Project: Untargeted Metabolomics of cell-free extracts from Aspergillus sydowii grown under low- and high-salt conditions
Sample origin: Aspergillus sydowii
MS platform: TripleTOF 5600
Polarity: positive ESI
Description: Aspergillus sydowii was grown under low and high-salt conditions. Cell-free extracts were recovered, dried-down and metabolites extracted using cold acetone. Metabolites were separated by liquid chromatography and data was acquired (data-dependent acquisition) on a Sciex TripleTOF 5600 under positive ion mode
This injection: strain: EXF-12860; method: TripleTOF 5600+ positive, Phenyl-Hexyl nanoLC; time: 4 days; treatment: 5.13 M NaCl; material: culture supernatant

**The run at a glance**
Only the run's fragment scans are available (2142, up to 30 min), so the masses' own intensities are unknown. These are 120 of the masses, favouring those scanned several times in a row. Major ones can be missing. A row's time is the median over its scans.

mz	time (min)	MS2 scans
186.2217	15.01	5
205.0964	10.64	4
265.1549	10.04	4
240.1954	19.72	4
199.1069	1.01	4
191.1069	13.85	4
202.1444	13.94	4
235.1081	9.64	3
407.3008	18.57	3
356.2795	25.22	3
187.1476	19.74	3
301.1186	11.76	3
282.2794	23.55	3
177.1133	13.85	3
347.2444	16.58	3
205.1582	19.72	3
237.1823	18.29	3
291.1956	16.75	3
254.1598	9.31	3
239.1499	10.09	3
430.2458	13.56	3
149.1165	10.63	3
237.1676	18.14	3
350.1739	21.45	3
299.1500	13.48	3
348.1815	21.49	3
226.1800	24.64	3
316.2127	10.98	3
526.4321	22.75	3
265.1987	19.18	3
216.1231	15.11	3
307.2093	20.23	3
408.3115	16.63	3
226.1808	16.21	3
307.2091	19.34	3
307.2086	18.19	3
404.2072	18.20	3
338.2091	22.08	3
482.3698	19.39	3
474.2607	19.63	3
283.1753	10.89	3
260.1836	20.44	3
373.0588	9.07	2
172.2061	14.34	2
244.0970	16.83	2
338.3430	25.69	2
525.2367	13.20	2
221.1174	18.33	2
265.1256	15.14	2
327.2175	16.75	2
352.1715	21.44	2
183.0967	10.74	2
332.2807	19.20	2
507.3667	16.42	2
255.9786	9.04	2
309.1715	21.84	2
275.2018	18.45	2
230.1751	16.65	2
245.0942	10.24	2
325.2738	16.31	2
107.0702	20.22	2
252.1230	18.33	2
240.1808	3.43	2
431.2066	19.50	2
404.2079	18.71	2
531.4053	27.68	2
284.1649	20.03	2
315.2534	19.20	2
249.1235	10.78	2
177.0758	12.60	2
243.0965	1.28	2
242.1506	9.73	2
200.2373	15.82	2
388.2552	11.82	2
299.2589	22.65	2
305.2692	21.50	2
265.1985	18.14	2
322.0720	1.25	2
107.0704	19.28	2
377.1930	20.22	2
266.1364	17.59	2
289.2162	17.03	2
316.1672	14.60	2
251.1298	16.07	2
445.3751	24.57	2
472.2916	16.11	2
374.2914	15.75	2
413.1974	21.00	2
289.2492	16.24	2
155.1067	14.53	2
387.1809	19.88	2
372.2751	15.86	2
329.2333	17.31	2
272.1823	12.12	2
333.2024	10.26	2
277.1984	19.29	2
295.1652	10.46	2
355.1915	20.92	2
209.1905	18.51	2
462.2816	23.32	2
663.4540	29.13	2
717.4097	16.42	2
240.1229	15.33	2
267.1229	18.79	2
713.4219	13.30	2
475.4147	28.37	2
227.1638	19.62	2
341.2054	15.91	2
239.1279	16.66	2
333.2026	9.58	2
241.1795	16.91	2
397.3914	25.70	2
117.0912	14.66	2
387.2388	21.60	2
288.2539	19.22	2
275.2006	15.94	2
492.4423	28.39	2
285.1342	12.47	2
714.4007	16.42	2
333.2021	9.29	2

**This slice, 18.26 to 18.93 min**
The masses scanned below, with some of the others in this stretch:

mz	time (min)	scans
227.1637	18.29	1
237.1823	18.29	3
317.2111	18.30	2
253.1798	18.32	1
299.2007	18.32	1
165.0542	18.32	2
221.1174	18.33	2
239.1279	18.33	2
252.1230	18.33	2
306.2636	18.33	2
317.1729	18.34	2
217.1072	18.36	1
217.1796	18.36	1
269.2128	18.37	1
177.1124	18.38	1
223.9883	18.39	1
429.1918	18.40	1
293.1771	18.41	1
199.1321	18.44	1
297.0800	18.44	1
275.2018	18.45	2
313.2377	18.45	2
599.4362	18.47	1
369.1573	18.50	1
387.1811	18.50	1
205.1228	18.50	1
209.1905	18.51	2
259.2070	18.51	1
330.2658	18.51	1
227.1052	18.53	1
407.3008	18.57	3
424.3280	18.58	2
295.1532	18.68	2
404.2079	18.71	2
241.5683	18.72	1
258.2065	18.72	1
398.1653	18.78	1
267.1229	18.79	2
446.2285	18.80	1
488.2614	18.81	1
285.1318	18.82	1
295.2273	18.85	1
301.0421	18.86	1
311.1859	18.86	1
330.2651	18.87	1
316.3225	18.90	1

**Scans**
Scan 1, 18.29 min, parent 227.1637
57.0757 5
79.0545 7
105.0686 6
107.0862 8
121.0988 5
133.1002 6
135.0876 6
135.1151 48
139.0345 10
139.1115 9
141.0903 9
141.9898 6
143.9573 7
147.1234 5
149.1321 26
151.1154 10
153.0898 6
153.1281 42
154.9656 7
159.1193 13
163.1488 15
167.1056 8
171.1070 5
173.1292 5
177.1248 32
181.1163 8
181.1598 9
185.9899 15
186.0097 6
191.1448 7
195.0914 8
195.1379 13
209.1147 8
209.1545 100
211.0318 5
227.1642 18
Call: [M+H]+ of C13H22O3; best candidate, uncertain: Methyl dihydrojasmonate, CCCCCC1C(=O)CCC1CC(=O)OC.
Structure candidates for C13H22O3 [M+H]+, most likely first: Methyl dihydrojasmonate, CCCCCC1C(=O)CCC1CC(=O)OC (0.63); CCCCC1OC2CC(CC(=O)OC)C1C2 (0.05); none of these (0.32)
Annotated peaks: 79.0545 C6H7+ (C7H16O3 lost); 107.0862 C8H11+ (C5H12O3 lost); 139.1115 C9H15O+ (C4H8O2 lost); 141.0903 C8H13O2+ (C5H10O lost); 149.1321 C11H17+ (C2H6O3 lost); 153.1281 C10H17O+ (C3H6O2 lost); 163.1488 C12H19+ (CH2O2 + H2O lost); 181.1598 C12H21O+ (CH2O2 lost); 191.1448 C13H19O+ (2 H2O lost); 195.1379 C12H19O2+ (CH4O lost); 209.1545 C13H21O2+ (H2O lost); 227.1642 precursor

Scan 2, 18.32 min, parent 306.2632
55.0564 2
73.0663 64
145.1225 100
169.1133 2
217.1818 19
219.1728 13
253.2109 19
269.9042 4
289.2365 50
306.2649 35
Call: The ion is C16H36NO4+. Likely class: Organooxygen compounds.
Annotated peaks: 145.1225 C8H17O2+ (C8H19NO2 lost); 217.1818 C12H25O3+ (C4H11NO lost); 289.2365 C16H33O4+ (NH3 lost); 306.2649 precursor

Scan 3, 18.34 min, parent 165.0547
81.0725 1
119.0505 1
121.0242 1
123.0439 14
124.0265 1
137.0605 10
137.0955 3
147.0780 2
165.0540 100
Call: The ion is C9H9O3+.
Annotated peaks: 119.0505 C8H7O+ (CH2O2 lost); 123.0439 C7H7O2+ (C2H2O lost); 137.0605 C8H9O2+ (CO lost); 165.0540 precursor

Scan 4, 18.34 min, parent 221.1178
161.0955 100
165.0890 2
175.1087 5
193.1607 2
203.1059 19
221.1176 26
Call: The ion is C13H17O3+.
Annotated peaks: 161.0955 C11H13O+ (C2H4O2 lost); 203.1059 C13H15O2+ (H2O lost); 221.1176 precursor

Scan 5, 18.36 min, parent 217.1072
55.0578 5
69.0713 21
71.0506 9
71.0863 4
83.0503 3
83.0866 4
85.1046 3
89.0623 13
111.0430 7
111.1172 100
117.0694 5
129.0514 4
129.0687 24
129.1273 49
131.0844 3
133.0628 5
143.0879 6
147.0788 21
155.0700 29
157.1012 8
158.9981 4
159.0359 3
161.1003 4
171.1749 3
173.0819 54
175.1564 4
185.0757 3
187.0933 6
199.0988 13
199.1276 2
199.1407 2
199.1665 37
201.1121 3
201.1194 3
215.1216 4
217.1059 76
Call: Ion formula probably C10H17O5+. This spectrum alone may not be enough to confirm it.
Structure candidates, most likely first: Lactone G (AA-DEG), O=C1CCCCC(=O)OCCOCCO1 as [M+H]+ (0.23); bis(2-hydroxyethyl) hexanedioate, O=C(CCCCC(=O)OCCO)OCCO as [M+H-H2O]+ (0.07); 6-[2-(2-hydroxyethoxy)ethoxy]-6-oxohexanoic acid, O=C(O)CCCCC(=O)OCCOCCO as [M+H-H2O]+ (0.03); none of these (0.67)
Annotated peaks: 71.0863 C5H11+ (C5H6O5 lost); 111.1172 C8H15+ (C2H2O5 lost); 117.0694 C9H9+; 129.1273 C8H17O+ (C2O4 lost); 155.0700 C8H11O3+ (C2H6O2 lost); 173.0819 C8H13O4+ (C2H4O lost); 217.1059 precursor

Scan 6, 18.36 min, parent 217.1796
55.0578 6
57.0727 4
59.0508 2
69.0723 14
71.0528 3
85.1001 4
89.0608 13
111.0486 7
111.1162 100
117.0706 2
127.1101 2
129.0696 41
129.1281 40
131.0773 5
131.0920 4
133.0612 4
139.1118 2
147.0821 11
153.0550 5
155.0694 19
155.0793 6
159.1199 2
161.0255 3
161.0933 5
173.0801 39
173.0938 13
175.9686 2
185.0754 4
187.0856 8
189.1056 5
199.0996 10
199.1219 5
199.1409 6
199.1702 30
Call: Ion C12H25O3+, likely [M+H]+ of C12H24O3; structure open.
Structure candidates for C12H24O3 [M+H]+, most likely first: CC(C)C(=O)OCC(C)(C)C(O)C(C)C (0.19); 3-hydroxy-2,4,4-trimethylpentyl 2-methylpropanoate, CC(C)C(=O)OCC(C)C(O)C(C)(C)C (0.03); Propanoic acid, 2-methyl-, 2-ethyl-3-hydroxyhexyl ester, CCCC(O)C(CC)COC(=O)C(C)C (0.03); none of these (0.75)
Annotated peaks: 111.1162 C8H15+ (C4H10O3 lost); 129.1281 C8H17O+ (C4H8O2 lost); 199.1702 C12H23O2+ (H2O lost)

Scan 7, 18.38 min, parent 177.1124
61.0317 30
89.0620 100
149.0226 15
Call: Ion formula probably C8H17O4+. This spectrum alone may not be enough to confirm it. Some main peaks are unassigned, so the spectrum may be mixed.

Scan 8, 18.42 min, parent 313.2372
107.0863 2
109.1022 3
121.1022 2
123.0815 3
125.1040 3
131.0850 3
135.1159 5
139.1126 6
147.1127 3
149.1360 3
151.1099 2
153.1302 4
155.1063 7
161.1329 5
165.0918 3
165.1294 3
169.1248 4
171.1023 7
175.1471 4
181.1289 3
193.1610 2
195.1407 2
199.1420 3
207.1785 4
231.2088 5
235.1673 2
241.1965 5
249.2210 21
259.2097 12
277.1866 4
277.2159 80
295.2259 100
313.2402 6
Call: The ion is C18H33O4+. This ion alone may not settle the call.
Annotated peaks: 139.1126 C9H15O+ (C9H18O3 lost); 155.1063 C9H15O2+ (C9H18O2 lost); 161.1329 C12H17+; 171.1023 C9H15O3+ (C9H18O lost); 241.1965 C18H25+; 249.2210 C17H29O+ (CH2O2 + H2O lost); 277.2159 C18H29O2+ (2 H2O lost); 295.2259 C18H31O3+ (H2O lost); 313.2402 precursor

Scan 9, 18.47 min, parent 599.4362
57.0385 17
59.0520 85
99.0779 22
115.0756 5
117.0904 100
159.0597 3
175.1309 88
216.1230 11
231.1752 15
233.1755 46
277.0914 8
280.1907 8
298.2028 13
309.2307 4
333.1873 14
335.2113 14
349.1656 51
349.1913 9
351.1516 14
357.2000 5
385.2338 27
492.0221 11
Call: [M+H]+ of C30H62O11; best candidate, uncertain: PPG (10), CC(O)COC(C)COC(C)COC(C)COC(C)COC(C)COC(C)COC(C)COC(C)COC(C)CO.

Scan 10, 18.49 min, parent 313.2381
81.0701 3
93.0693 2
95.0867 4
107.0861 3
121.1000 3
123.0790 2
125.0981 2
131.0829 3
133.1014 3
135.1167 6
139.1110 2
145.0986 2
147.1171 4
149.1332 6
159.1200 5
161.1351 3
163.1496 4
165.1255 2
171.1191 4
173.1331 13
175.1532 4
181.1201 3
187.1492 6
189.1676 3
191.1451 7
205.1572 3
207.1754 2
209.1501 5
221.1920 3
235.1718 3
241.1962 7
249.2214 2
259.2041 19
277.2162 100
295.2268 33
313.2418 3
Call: The ion is C18H33O4+.
Annotated peaks: 135.1167 C10H15+ (C8H18O4 lost); 149.1332 C11H17+ (C7H16O4 lost); 241.1962 C18H25+; 277.2162 C18H29O2+ (2 H2O lost); 295.2268 C18H31O3+ (H2O lost); 313.2418 precursor

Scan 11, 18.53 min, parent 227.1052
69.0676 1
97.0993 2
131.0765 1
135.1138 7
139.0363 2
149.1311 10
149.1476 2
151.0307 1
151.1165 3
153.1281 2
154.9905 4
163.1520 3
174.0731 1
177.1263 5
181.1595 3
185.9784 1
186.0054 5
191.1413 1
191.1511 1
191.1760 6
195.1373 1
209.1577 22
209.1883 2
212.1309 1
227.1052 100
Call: The ion is C13H16NaO2+. This ion alone may not settle the call.

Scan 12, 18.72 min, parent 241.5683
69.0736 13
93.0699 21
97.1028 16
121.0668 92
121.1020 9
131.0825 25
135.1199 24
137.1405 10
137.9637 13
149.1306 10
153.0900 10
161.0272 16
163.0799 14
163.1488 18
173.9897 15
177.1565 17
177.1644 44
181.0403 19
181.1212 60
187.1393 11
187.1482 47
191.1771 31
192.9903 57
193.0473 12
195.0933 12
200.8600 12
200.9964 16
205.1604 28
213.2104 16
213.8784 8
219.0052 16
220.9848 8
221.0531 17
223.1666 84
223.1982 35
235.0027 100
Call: Unknown.

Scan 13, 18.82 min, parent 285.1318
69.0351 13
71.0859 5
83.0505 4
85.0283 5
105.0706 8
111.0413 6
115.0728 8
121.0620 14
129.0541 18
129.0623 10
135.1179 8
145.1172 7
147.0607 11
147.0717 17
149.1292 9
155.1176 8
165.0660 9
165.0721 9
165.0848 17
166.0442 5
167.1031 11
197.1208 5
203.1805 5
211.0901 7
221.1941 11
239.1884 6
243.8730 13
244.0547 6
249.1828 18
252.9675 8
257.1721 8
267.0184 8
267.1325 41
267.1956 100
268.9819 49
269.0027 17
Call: Low-mass fragments fit 135.1179 C10H15+, 105.0706 C8H9+, 85.0283 C4H5O2+.

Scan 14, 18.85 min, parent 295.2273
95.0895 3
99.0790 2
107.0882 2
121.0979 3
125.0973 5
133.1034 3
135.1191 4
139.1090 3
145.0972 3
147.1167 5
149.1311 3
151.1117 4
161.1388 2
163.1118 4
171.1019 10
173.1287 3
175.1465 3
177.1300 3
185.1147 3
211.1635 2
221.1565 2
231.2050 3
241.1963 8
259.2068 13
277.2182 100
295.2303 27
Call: The ion is C18H31O3+.
Annotated peaks: 125.0973 C8H13O+ (C10H18O2 lost); 147.1167 C11H15+ (C7H16O3 lost); 163.1118 C11H15O+ (C7H16O2 lost); 171.1019 C9H15O3+ (C9H16 lost); 241.1963 C18H25+ (3 H2O lost); 259.2068 C18H27O+ (2 H2O lost); 277.2182 C18H29O2+ (H2O lost); 295.2303 precursor

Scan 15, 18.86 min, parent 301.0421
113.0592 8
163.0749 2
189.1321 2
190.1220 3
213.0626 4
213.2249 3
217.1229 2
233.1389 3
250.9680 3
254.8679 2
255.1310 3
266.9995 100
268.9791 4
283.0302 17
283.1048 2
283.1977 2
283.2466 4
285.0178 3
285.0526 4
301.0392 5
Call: Likely siloxane background ion.

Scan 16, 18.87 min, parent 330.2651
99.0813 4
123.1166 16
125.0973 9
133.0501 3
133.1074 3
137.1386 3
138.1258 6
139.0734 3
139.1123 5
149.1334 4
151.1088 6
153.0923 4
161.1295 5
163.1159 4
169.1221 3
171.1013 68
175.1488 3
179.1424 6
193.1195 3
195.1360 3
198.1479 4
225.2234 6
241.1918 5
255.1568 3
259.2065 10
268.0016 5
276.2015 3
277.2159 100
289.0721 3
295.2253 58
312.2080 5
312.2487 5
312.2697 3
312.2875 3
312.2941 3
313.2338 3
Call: Ion C18H36NO4+, likely [M+NH4]+ of C18H32O4; structure open.
Annotated peaks: 123.1166 C9H15+; 125.0973 C8H13O+; 139.1123 C9H15O+ (C9H21NO3 lost); 153.0923 C9H13O2+; 171.1013 C9H15O3+ (C9H21NO lost); 179.1424 C12H19O+; 225.2234 C15H29O+ (C3H7NO3 lost); 259.2065 C18H27O+; 277.2159 C18H29O2+ (2 H2O + NH3 lost); 295.2253 C18H31O3+ (H2O + NH3 lost)

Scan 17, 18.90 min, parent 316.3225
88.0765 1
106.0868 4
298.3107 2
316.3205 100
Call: The ion is C19H42NO2+.
Annotated peaks: 298.3107 C19H40NO+ (H2O lost); 316.3205 precursor

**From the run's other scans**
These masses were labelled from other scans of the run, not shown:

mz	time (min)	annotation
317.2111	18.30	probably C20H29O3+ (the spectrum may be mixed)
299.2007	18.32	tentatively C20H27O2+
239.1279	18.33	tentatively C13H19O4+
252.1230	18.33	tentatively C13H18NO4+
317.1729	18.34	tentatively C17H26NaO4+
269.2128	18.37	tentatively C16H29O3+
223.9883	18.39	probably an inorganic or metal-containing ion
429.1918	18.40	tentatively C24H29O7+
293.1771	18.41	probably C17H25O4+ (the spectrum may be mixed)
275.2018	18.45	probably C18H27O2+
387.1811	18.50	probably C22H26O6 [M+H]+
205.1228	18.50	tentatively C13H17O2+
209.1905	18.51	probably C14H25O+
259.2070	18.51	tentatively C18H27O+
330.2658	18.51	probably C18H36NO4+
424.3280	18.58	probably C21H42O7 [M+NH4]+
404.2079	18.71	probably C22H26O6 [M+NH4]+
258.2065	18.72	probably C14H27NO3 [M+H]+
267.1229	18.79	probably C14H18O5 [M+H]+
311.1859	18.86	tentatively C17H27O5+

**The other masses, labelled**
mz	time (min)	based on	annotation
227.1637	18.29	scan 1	tentatively Methyl dihydrojasmonate, C13H22O3 [M+H]+
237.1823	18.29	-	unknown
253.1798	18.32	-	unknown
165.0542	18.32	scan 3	C9H9O3+
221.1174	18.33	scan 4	C13H17O3+
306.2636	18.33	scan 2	C16H36NO4+
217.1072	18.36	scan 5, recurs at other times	tentatively C10H17O5+ (perhaps background, or a peak's tail)
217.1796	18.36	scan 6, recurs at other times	probably C12H24O3 [M+H]+ (perhaps background, or a peak's tail)
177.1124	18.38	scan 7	tentatively C8H17O4+ (the spectrum may be mixed)
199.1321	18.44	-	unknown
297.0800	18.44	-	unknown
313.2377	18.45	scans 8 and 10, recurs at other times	probably C18H33O4+ (perhaps background, or a peak's tail)
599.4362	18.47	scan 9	tentatively PPG (10), C30H62O11 [M+H]+, usually a lab contaminant
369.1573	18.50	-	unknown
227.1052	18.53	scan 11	probably C13H16NaO2+
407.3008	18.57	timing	probably [M+H]+ of the molecule that gives 424.3280 (C21H42O7)
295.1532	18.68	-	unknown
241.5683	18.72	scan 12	unknown
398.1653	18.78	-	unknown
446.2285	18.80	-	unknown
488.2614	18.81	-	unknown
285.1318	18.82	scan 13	unknown
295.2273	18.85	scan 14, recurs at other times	C18H31O3+ (perhaps background, or a peak's tail)
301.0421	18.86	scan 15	probably a siloxane background ion
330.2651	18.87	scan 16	probably C18H32O4 [M+NH4]+
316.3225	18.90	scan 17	C19H42NO2+

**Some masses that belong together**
- At 18.58 min, 2 masses probably come from one molecule, C21H42O7: 424.3280 [M+NH4]+ and 407.3008 [M+H]+.